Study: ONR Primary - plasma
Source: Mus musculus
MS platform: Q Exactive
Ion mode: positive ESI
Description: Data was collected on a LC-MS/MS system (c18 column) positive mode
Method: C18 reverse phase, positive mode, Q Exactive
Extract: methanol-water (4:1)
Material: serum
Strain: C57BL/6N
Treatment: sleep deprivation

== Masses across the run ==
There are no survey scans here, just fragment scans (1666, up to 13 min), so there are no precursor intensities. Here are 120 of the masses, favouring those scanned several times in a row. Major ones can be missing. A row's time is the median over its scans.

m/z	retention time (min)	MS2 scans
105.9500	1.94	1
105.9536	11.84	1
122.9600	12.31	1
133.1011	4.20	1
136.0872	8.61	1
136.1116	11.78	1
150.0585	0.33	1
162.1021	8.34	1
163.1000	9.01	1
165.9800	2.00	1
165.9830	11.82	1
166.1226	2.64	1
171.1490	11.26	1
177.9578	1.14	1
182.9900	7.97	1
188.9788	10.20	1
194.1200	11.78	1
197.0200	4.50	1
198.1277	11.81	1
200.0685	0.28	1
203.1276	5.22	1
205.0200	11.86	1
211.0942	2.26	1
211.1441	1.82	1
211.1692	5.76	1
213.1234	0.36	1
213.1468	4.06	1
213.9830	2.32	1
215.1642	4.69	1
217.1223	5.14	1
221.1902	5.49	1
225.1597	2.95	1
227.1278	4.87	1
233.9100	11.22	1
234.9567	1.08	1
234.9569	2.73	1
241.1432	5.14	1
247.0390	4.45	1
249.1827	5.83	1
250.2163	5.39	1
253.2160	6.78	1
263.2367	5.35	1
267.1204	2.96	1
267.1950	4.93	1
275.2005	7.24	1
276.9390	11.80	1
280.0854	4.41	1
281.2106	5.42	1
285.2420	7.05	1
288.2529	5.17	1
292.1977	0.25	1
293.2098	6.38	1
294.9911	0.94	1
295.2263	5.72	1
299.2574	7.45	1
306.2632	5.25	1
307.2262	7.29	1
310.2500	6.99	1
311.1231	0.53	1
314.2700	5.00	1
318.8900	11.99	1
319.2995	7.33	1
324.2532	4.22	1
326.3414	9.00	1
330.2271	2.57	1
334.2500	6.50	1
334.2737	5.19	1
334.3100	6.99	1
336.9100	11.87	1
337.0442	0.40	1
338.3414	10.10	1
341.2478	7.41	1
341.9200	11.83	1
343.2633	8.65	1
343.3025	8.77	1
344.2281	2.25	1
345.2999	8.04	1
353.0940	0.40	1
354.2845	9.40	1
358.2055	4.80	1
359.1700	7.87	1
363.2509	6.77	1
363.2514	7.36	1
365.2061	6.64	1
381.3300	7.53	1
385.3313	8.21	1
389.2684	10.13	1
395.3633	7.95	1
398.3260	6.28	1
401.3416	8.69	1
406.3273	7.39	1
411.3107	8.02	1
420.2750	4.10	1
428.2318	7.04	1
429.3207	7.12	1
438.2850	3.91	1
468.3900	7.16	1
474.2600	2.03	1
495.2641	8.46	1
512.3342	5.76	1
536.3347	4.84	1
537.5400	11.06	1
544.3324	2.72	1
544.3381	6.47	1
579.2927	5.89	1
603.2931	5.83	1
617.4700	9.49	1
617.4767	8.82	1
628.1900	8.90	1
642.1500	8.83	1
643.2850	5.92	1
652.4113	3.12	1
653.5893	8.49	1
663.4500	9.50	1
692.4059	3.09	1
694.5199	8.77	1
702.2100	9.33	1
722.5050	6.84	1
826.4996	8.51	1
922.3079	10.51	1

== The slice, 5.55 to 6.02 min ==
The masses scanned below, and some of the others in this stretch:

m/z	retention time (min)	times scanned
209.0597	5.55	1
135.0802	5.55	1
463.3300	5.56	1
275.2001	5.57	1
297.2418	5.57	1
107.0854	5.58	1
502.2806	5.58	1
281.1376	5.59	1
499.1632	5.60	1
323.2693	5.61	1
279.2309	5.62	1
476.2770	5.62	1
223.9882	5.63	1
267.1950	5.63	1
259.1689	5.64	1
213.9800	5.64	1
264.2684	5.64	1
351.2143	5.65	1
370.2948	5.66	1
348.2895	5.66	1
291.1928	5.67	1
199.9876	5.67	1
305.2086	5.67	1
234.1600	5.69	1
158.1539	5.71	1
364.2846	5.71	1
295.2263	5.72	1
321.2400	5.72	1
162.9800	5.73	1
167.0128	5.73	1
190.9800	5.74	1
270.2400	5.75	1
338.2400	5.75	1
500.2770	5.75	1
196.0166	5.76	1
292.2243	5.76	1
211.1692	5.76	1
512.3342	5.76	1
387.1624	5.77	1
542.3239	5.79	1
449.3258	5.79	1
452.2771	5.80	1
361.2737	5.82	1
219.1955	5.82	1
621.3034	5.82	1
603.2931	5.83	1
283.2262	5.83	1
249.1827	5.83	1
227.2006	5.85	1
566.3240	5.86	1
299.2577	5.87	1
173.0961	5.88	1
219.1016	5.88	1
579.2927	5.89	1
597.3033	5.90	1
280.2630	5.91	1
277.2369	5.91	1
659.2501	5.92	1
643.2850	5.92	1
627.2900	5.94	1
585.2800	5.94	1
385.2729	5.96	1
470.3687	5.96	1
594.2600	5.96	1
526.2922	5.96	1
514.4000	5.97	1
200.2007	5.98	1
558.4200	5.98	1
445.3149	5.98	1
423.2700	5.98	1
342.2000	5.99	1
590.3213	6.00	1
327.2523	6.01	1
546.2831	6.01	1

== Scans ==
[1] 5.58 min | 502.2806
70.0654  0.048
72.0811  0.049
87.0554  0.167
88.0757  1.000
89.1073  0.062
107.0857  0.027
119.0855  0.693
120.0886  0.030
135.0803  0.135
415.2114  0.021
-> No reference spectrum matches. Candidate ion formulas, none certain: C29H36N5O3+, score 0.11. Fragments with one fitting formula: 135.0803 C9H11O+, 119.0855 C9H11+, 89.1073 C4H13N2+, 88.0757 C4H10NO+, 87.0554 C3H7N2O+.

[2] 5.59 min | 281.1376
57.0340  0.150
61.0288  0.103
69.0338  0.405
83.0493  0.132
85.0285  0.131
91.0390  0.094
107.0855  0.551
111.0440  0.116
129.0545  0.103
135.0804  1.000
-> Composition C15H21O5+; not identified further. Estimated probability 1.00.
Ranked candidates for C15H22O6 [M+H-H2O]+: Cc1ccc(C2OC(CO)C(O)C(C(O)CO)O2)cc1C (27%) | Cc1ccc(C2OCC(O)C(C(O)C(O)CO)O2)cc1C (9%) | Cc1ccc(C2OCC(O)C(C(O)C(O)CO)O2)c(C)c1 (7%) | none of these (57%)
Peak formulas, by exact mass: 135.0804: C9H11O+ (loss of C6H10O4) | 129.0545: C6H9O3+ (loss of C9H12O2) | 111.0440: C6H7O2+ (loss of C9H14O3) | 107.0855: C8H11+ (loss of C7H10O5) | 91.0390: C3H7O3+ (loss of C12H14O2) | 85.0285: C4H5O2+ (loss of C11H16O3) | 83.0493: C5H7O+ (loss of C10H14O4) | 69.0338: C4H5O+ | 61.0288: C2H5O2+ | 57.0340: C3H5O+

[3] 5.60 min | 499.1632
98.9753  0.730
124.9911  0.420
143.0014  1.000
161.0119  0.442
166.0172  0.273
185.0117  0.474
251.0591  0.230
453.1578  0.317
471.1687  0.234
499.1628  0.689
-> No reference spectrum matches. No formula scored well. Mass differences fit CO to 471.1687, CH2O2 to 453.1578.

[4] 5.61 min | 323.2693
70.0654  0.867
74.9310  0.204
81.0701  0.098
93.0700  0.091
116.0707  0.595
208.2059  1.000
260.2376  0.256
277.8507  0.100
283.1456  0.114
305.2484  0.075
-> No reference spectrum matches. Candidate ion formulas, none certain: C19H35N2O2+, score 0.55. Under C19H35N2O2+: fragment formulas: 260.2376 C18H30N+, 208.2059 C14H26N+, 116.0707 C5H10NO2+, 93.0700 C7H9+, 81.0701 C6H9+, 70.0654 C4H8N+.

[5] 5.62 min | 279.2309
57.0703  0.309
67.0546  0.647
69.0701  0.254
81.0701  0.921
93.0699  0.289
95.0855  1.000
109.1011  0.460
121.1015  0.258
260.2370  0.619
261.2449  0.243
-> Composition C18H31O2+; not identified further. Estimated probability 1.00. Likely class: Fatty Acyls.
Peak formulas, by exact mass: 121.1015: C9H13+ (loss of C9H18O2) | 109.1011: C8H13+ (loss of C10H18O2) | 95.0855: C7H11+ (loss of C11H20O2) | 93.0699: C7H9+ (loss of C11H22O2) | 81.0701: C6H9+ (loss of C12H22O2) | 69.0701: C5H9+ | 67.0546: C5H7+ | 57.0703: C4H9+

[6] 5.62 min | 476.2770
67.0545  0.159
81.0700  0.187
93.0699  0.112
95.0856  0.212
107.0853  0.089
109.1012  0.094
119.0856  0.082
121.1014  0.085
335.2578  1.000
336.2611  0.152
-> Lipid: LPE 18:3 (C23H42NO7P, [M+H]+).
Peak formulas, by exact mass: 335.2578: C21H35O3+ (loss of C2H8NO4P) | 121.1014: C9H13+ | 119.0856: C9H11+ | 109.1012: C8H13+ | 107.0853: C8H11+ | 95.0856: C7H11+ | 93.0699: C7H9+ | 81.0700: C6H9+ | 67.0545: C5H7+

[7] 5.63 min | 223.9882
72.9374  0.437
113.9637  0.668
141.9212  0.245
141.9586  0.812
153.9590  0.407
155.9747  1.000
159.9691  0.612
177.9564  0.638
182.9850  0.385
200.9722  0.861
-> Likely inorganic or metal-containing ion. Estimated probability 0.80.

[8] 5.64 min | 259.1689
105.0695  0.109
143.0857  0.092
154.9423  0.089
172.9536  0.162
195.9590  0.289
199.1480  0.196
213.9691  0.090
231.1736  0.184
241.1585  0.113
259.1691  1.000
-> Composition C17H23O2+; not identified further. Estimated probability 0.99.
Peak formulas, by exact mass: 259.1691: C17H23O2+ precursor | 241.1585: C17H21O+ (loss of H2O) | 231.1736: C16H23O+ (loss of CO) | 199.1480: C15H19+ (loss of C2H4O2) | 143.0857: C11H11+ (loss of C6H12O2) | 105.0695: C8H9+ (loss of C9H14O2)

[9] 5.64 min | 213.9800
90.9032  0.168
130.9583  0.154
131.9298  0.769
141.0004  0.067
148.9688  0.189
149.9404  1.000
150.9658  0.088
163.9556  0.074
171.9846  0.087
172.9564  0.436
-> Likely inorganic or metal-containing ion. Estimated probability 0.80.

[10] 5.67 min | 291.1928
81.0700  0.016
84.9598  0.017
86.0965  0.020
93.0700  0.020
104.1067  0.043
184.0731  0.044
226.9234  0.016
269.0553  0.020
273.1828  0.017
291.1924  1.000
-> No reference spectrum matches. No formula scored well. Mass differences fit H2O to 273.1828. Fragments with one fitting formula: 104.1067 C5H14NO+, 93.0700 C7H9+, 86.0965 C5H12N+, 81.0700 C6H9+.

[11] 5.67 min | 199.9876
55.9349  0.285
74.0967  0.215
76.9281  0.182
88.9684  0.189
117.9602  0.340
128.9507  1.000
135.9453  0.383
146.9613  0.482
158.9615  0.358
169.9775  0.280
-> Likely inorganic or metal-containing ion. Estimated probability 0.80.

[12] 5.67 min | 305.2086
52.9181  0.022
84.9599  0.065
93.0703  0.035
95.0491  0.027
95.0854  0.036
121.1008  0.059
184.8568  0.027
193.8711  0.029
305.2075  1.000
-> Composition C17H30NaO3+; not identified further. Another ion of the same compound would help confirm this. Estimated probability 0.96.
Peak formulas, by exact mass: 305.2075: C17H30NaO3+ precursor | 121.1008: C9H13+ (loss of C8H17NaO3) | 95.0854: C7H11+ | 95.0491: C6H7O+ | 93.0703: C7H9+

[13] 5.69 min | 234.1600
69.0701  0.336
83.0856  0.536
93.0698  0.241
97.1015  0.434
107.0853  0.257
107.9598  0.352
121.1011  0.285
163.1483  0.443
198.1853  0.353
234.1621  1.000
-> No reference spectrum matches. Candidate ion formulas, none certain: C13H20N3O+, score 0.32. Fragments with one fitting formula: 163.1483 C12H19+, 121.1011 C9H13+, 107.0853 C8H11+, 97.1015 C7H13+, 93.0698 C7H9+, 83.0856 C6H11+, 69.0701 C5H9+.

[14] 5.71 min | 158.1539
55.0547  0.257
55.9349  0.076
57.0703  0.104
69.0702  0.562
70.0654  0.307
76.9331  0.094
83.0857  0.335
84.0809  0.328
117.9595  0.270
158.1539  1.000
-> C9H20NO+; most likely C9H19NO as [M+H]+. No structure assigned. Estimated probability 0.77.
Peak formulas, by exact mass: 158.1539: C9H20NO+ precursor | 84.0809: C5H10N+ (loss of C4H10O) | 83.0857: C6H11+ (loss of C3H9NO) | 70.0654: C4H8N+ (loss of C5H12O) | 69.0702: C5H9+ (loss of C4H11NO) | 57.0703: C4H9+ (loss of C5H11NO) | 55.0547: C4H7+ (loss of C5H13NO)

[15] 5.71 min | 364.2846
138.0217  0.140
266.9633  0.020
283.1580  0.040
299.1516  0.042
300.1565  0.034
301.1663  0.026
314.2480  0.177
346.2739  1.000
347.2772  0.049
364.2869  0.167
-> Best ion formula, uncertain: C22H38NO3+. This scan alone may not settle the call. Estimated probability 0.76.
Peak formulas, by exact mass: 364.2869: C22H38NO3+ precursor | 346.2739: C22H36NO2+ (loss of H2O) | 314.2480: C21H32NO+

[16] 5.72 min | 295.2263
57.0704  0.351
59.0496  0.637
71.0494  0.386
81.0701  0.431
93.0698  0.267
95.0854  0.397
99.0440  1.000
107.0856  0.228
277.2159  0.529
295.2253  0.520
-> Composition C18H31O3+; not identified further. Estimated probability 1.00.
Peak formulas, by exact mass: 295.2253: C18H31O3+ precursor | 277.2159: C18H29O2+ (loss of H2O) | 107.0856: C8H11+ (loss of C10H20O3) | 99.0440: C5H7O2+ (loss of C13H24O) | 95.0854: C7H11+ | 93.0698: C7H9+ | 81.0701: C6H9+ | 71.0494: C4H7O+ | 59.0496: C3H7O+ | 57.0704: C4H9+

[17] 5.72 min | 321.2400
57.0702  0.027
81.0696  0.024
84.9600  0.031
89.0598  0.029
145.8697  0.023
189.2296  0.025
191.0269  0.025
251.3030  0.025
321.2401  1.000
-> Best ion formula, uncertain: C18H34NaO3+. This scan alone may not settle the call.

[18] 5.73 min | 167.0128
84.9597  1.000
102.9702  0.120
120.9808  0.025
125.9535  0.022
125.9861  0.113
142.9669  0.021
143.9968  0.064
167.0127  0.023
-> Likely inorganic or metal-containing ion. Estimated probability 0.80.

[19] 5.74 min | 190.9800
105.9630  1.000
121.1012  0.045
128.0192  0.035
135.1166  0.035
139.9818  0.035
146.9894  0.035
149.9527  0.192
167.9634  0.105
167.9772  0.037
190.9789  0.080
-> Likely inorganic or metal-containing ion. Estimated probability 0.80.

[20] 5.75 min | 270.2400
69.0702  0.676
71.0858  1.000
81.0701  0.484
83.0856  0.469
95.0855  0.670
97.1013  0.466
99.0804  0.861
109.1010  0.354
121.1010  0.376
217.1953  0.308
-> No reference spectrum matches. No formula scored well. Fragments with one fitting formula: 69.0702 C5H9+.

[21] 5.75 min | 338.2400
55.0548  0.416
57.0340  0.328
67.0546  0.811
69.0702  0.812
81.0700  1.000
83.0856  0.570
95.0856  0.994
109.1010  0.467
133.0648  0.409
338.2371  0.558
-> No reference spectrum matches. No formula scored well. Fragments with one fitting formula: 109.1010 C8H13+, 95.0856 C7H11+, 83.0856 C6H11+, 81.0700 C6H9+, 69.0702 C5H9+, 67.0546 C5H7+, 57.0340 C3H5O+, 55.0548 C4H7+.

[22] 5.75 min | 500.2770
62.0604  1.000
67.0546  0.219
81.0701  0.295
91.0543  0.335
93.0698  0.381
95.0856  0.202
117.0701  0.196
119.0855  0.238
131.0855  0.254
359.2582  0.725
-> LPE 20:5, C25H42NO7P, [M+H]+; lysophosphatidylethanolamine by its class-specific fragments.
Peak formulas, by exact mass: 359.2582: C23H35O3+ (loss of C2H8NO4P) | 131.0855: C10H11+ | 119.0855: C9H11+ | 117.0701: C9H9+ | 95.0856: C7H11+ | 93.0698: C7H9+ | 91.0543: C7H7+ | 81.0701: C6H9+ | 67.0546: C5H7+ | 62.0604: C2H8NO+

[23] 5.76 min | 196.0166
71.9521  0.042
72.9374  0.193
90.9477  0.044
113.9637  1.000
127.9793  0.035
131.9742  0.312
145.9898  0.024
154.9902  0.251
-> Likely inorganic or metal-containing ion. Estimated probability 0.80.

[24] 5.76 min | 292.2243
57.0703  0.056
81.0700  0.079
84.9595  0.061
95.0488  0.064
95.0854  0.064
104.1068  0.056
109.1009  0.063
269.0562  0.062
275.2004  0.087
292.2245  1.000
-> Composition C16H31NNaO2+; not identified further. Another ion of the same compound would help confirm this. Estimated probability 0.95.
Peak formulas, by exact mass: 292.2245: C16H31NNaO2+ precursor | 109.1009: C8H13+ (loss of C8H18NNaO2) | 104.1068: C5H14NO+ (loss of C11H17NaO) | 95.0854: C7H11+ (loss of C9H20NNaO2) | 95.0488: C6H7O+ | 81.0700: C6H9+ | 57.0703: C4H9+

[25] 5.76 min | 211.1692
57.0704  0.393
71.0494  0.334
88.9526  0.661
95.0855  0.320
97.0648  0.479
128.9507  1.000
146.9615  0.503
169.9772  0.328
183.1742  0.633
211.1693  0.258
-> Best ion formula, uncertain: C13H23O2+. Estimated probability 0.69.
Peak formulas, by exact mass: 211.1693: C13H23O2+ precursor | 183.1742: C12H23O+ (loss of CO) | 97.0648: C6H9O+ (loss of C7H14O) | 95.0855: C7H11+ (loss of C6H12O2) | 71.0494: C4H7O+ (loss of C9H16O) | 57.0704: C4H9+ (loss of C9H14O2)

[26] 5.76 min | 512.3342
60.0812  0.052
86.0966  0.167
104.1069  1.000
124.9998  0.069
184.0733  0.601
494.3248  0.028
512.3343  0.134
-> Tentatively the lipid LPC 16:0;O (C24H50NO8P, [M+H]+). Estimated probability 0.99.
Peak formulas, by exact mass: 512.3343: C24H51NO8P+ precursor | 184.0733: C5H15NO4P+ | 124.9998: C2H6O4P+ | 104.1069: C5H14NO+ | 86.0966: C5H12N+ | 60.0812: C3H10N+

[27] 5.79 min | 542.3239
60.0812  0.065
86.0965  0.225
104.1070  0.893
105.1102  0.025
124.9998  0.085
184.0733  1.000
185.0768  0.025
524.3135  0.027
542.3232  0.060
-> Fragments are those of a lysophosphatidylcholine. Mass fits LPC 20:5, C28H48NO7P, as [M+H]+.
Peak formulas, by exact mass: 542.3232: C28H49NO7P+ precursor | 184.0733: C5H15NO4P+ | 124.9998: C2H6O4P+ | 104.1070: C5H14NO+ | 86.0965: C5H12N+ | 60.0812: C3H10N+

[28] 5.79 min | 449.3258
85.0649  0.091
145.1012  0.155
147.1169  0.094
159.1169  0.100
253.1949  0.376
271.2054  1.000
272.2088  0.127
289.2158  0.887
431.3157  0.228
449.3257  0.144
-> Composition C27H45O5+; not identified further. Estimated probability 1.00. Likely class: Steroids and steroid derivatives.
Peak formulas, by exact mass: 449.3257: C27H45O5+ precursor | 431.3157: C27H43O4+ (loss of H2O) | 289.2158: C19H29O2+ (loss of C8H16O3) | 271.2054: C19H27O+ (loss of C8H18O4) | 159.1169: C12H15+ | 147.1169: C11H15+ | 145.1012: C11H13+ | 85.0649: C5H9O+

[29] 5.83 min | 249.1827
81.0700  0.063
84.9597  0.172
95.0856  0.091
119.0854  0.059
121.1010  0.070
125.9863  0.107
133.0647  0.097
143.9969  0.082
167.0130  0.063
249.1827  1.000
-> Composition C14H26NaO2+; not identified further. Another ion of the same compound would help confirm this.

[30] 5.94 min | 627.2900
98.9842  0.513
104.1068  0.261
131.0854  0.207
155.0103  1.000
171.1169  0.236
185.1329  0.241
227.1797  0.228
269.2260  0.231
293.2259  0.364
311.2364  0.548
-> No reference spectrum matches. No formula scored well. Fragments with one fitting formula: 171.1169 C13H15+, 131.0854 C10H11+, 104.1068 C5H14NO+.

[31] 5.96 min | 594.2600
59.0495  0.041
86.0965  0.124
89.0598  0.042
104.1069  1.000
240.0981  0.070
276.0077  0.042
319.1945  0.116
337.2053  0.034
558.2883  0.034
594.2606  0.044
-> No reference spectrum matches. No formula scored well. Fragments with one fitting formula: 104.1069 C5H14NO+, 86.0965 C5H12N+.

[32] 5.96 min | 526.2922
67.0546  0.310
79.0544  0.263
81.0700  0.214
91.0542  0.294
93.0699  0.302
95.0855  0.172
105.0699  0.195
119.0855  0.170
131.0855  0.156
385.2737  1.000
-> Lipid: LPE 22:6 (C27H44NO7P, [M+H]+).
Peak formulas, by exact mass: 385.2737: C25H37O3+ (loss of C2H8NO4P) | 131.0855: C10H11+ | 119.0855: C9H11+ | 105.0699: C8H9+ | 95.0855: C7H11+ | 93.0699: C7H9+ | 91.0542: C7H7+ | 81.0700: C6H9+ | 79.0544: C6H7+ | 67.0546: C5H7+

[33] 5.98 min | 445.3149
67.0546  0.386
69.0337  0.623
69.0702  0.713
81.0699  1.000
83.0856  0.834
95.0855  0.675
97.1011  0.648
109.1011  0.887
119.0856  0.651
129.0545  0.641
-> Composition C24H45O7+; not identified further. Estimated probability 0.91.
Peak formulas, by exact mass: 129.0545: C6H9O3+ | 119.0856: C9H11+ | 109.1011: C8H13+ | 97.1011: C7H13+ | 95.0855: C7H11+ | 83.0856: C6H11+ | 81.0699: C6H9+ | 69.0702: C5H9+ | 69.0337: C4H5O+ | 67.0546: C5H7+

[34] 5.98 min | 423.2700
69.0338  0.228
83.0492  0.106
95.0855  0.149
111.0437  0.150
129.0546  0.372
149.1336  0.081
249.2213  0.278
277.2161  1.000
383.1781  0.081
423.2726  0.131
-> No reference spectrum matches. Candidate ion formulas, none certain: C19H39N2O8+, score 0.30. Fragments with one fitting formula: 129.0546 C6H9O3+, 95.0855 C7H11+, 83.0492 C5H7O+, 69.0338 C4H5O+.

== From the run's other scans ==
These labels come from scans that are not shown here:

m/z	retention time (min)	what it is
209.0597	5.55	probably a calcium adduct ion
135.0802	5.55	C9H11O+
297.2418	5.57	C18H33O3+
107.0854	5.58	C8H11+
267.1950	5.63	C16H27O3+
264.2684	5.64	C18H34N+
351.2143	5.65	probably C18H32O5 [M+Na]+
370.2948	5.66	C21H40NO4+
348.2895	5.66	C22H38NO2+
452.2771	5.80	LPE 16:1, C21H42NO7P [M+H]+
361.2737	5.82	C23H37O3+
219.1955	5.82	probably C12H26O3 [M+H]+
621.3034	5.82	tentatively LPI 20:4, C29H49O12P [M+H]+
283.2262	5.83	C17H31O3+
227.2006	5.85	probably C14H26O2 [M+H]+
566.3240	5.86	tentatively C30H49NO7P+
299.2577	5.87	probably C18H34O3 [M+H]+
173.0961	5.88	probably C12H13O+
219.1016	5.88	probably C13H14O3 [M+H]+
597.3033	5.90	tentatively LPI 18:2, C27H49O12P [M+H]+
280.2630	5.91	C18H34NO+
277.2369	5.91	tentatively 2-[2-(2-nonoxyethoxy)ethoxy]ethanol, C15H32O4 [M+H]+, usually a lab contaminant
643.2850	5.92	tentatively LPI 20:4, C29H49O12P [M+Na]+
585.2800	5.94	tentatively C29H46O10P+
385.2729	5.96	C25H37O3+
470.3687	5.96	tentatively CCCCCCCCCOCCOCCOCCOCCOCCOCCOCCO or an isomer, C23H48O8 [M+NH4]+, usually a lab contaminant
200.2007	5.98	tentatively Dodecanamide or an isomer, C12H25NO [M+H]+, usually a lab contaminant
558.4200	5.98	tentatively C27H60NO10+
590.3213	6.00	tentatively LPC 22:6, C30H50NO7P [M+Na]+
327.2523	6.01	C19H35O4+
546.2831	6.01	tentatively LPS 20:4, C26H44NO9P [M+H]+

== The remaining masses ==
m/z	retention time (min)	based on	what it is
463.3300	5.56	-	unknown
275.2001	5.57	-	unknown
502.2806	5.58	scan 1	unknown
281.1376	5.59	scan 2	C15H21O5+
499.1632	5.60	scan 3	unknown
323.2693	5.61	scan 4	unknown
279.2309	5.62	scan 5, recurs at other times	C18H31O2+ (perhaps background, or a peak's tail)
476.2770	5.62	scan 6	LPE 18:3, C23H42NO7P [M+H]+
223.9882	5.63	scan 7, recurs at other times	probably an inorganic or metal-containing ion (perhaps background, or a peak's tail)
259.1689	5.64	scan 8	C17H23O2+
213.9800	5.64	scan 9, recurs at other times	probably an inorganic or metal-containing ion (perhaps background, or a peak's tail)
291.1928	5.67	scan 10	unknown
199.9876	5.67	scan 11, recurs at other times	probably an inorganic or metal-containing ion (perhaps background, or a peak's tail)
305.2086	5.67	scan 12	probably C17H30NaO3+
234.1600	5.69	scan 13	unknown
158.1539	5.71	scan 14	probably C9H19NO [M+H]+
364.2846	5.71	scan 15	tentatively C22H38NO3+
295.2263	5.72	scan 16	C18H31O3+
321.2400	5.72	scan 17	tentatively C18H34NaO3+
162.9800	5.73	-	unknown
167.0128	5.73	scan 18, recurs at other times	probably an inorganic or metal-containing ion (perhaps background, or a peak's tail)
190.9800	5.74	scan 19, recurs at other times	probably an inorganic or metal-containing ion (perhaps background, or a peak's tail)
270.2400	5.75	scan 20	unknown
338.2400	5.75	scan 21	unknown
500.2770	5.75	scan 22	LPE 20:5, C25H42NO7P [M+H]+
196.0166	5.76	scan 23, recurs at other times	probably an inorganic or metal-containing ion (perhaps background, or a peak's tail)
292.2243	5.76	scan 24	probably C16H31NNaO2+
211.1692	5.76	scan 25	tentatively C13H23O2+
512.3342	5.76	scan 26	tentatively LPC 16:0;O, C24H50NO8P [M+H]+
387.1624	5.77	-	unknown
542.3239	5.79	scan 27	LPC 20:5, C28H48NO7P [M+H]+
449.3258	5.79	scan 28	C27H45O5+
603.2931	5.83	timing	probably [M+H-H2O]+ of the molecule that gives 621.3034 (tentatively LPI 20:4)
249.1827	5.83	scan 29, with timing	probably [M+Na]+ of the molecule that gives 227.2006 (C14H26O2)
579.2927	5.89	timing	probably [M+H-H2O]+ of the molecule that gives 597.3033 (tentatively LPI 18:2)
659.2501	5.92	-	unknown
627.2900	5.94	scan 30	unknown
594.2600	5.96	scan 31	unknown
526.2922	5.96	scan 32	LPE 22:6, C27H44NO7P [M+H]+
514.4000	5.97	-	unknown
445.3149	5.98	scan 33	C24H45O7+
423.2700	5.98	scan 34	unknown
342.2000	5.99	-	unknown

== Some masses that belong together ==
- At 5.82 min, 2 masses probably come from one molecule, tentatively LPI 20:4 (C29H49O12P): 621.3034 [M+H]+ and 603.2931 [M+H-H2O]+.
- At 5.85 min, 2 masses probably come from one molecule, C14H26O2: 227.2006 [M+H]+ and 249.1827 [M+Na]+.
- At 5.90 min, 2 masses probably come from one molecule, tentatively LPI 18:2 (C27H49O12P): 597.3033 [M+H]+ and 579.2927 [M+H-H2O]+.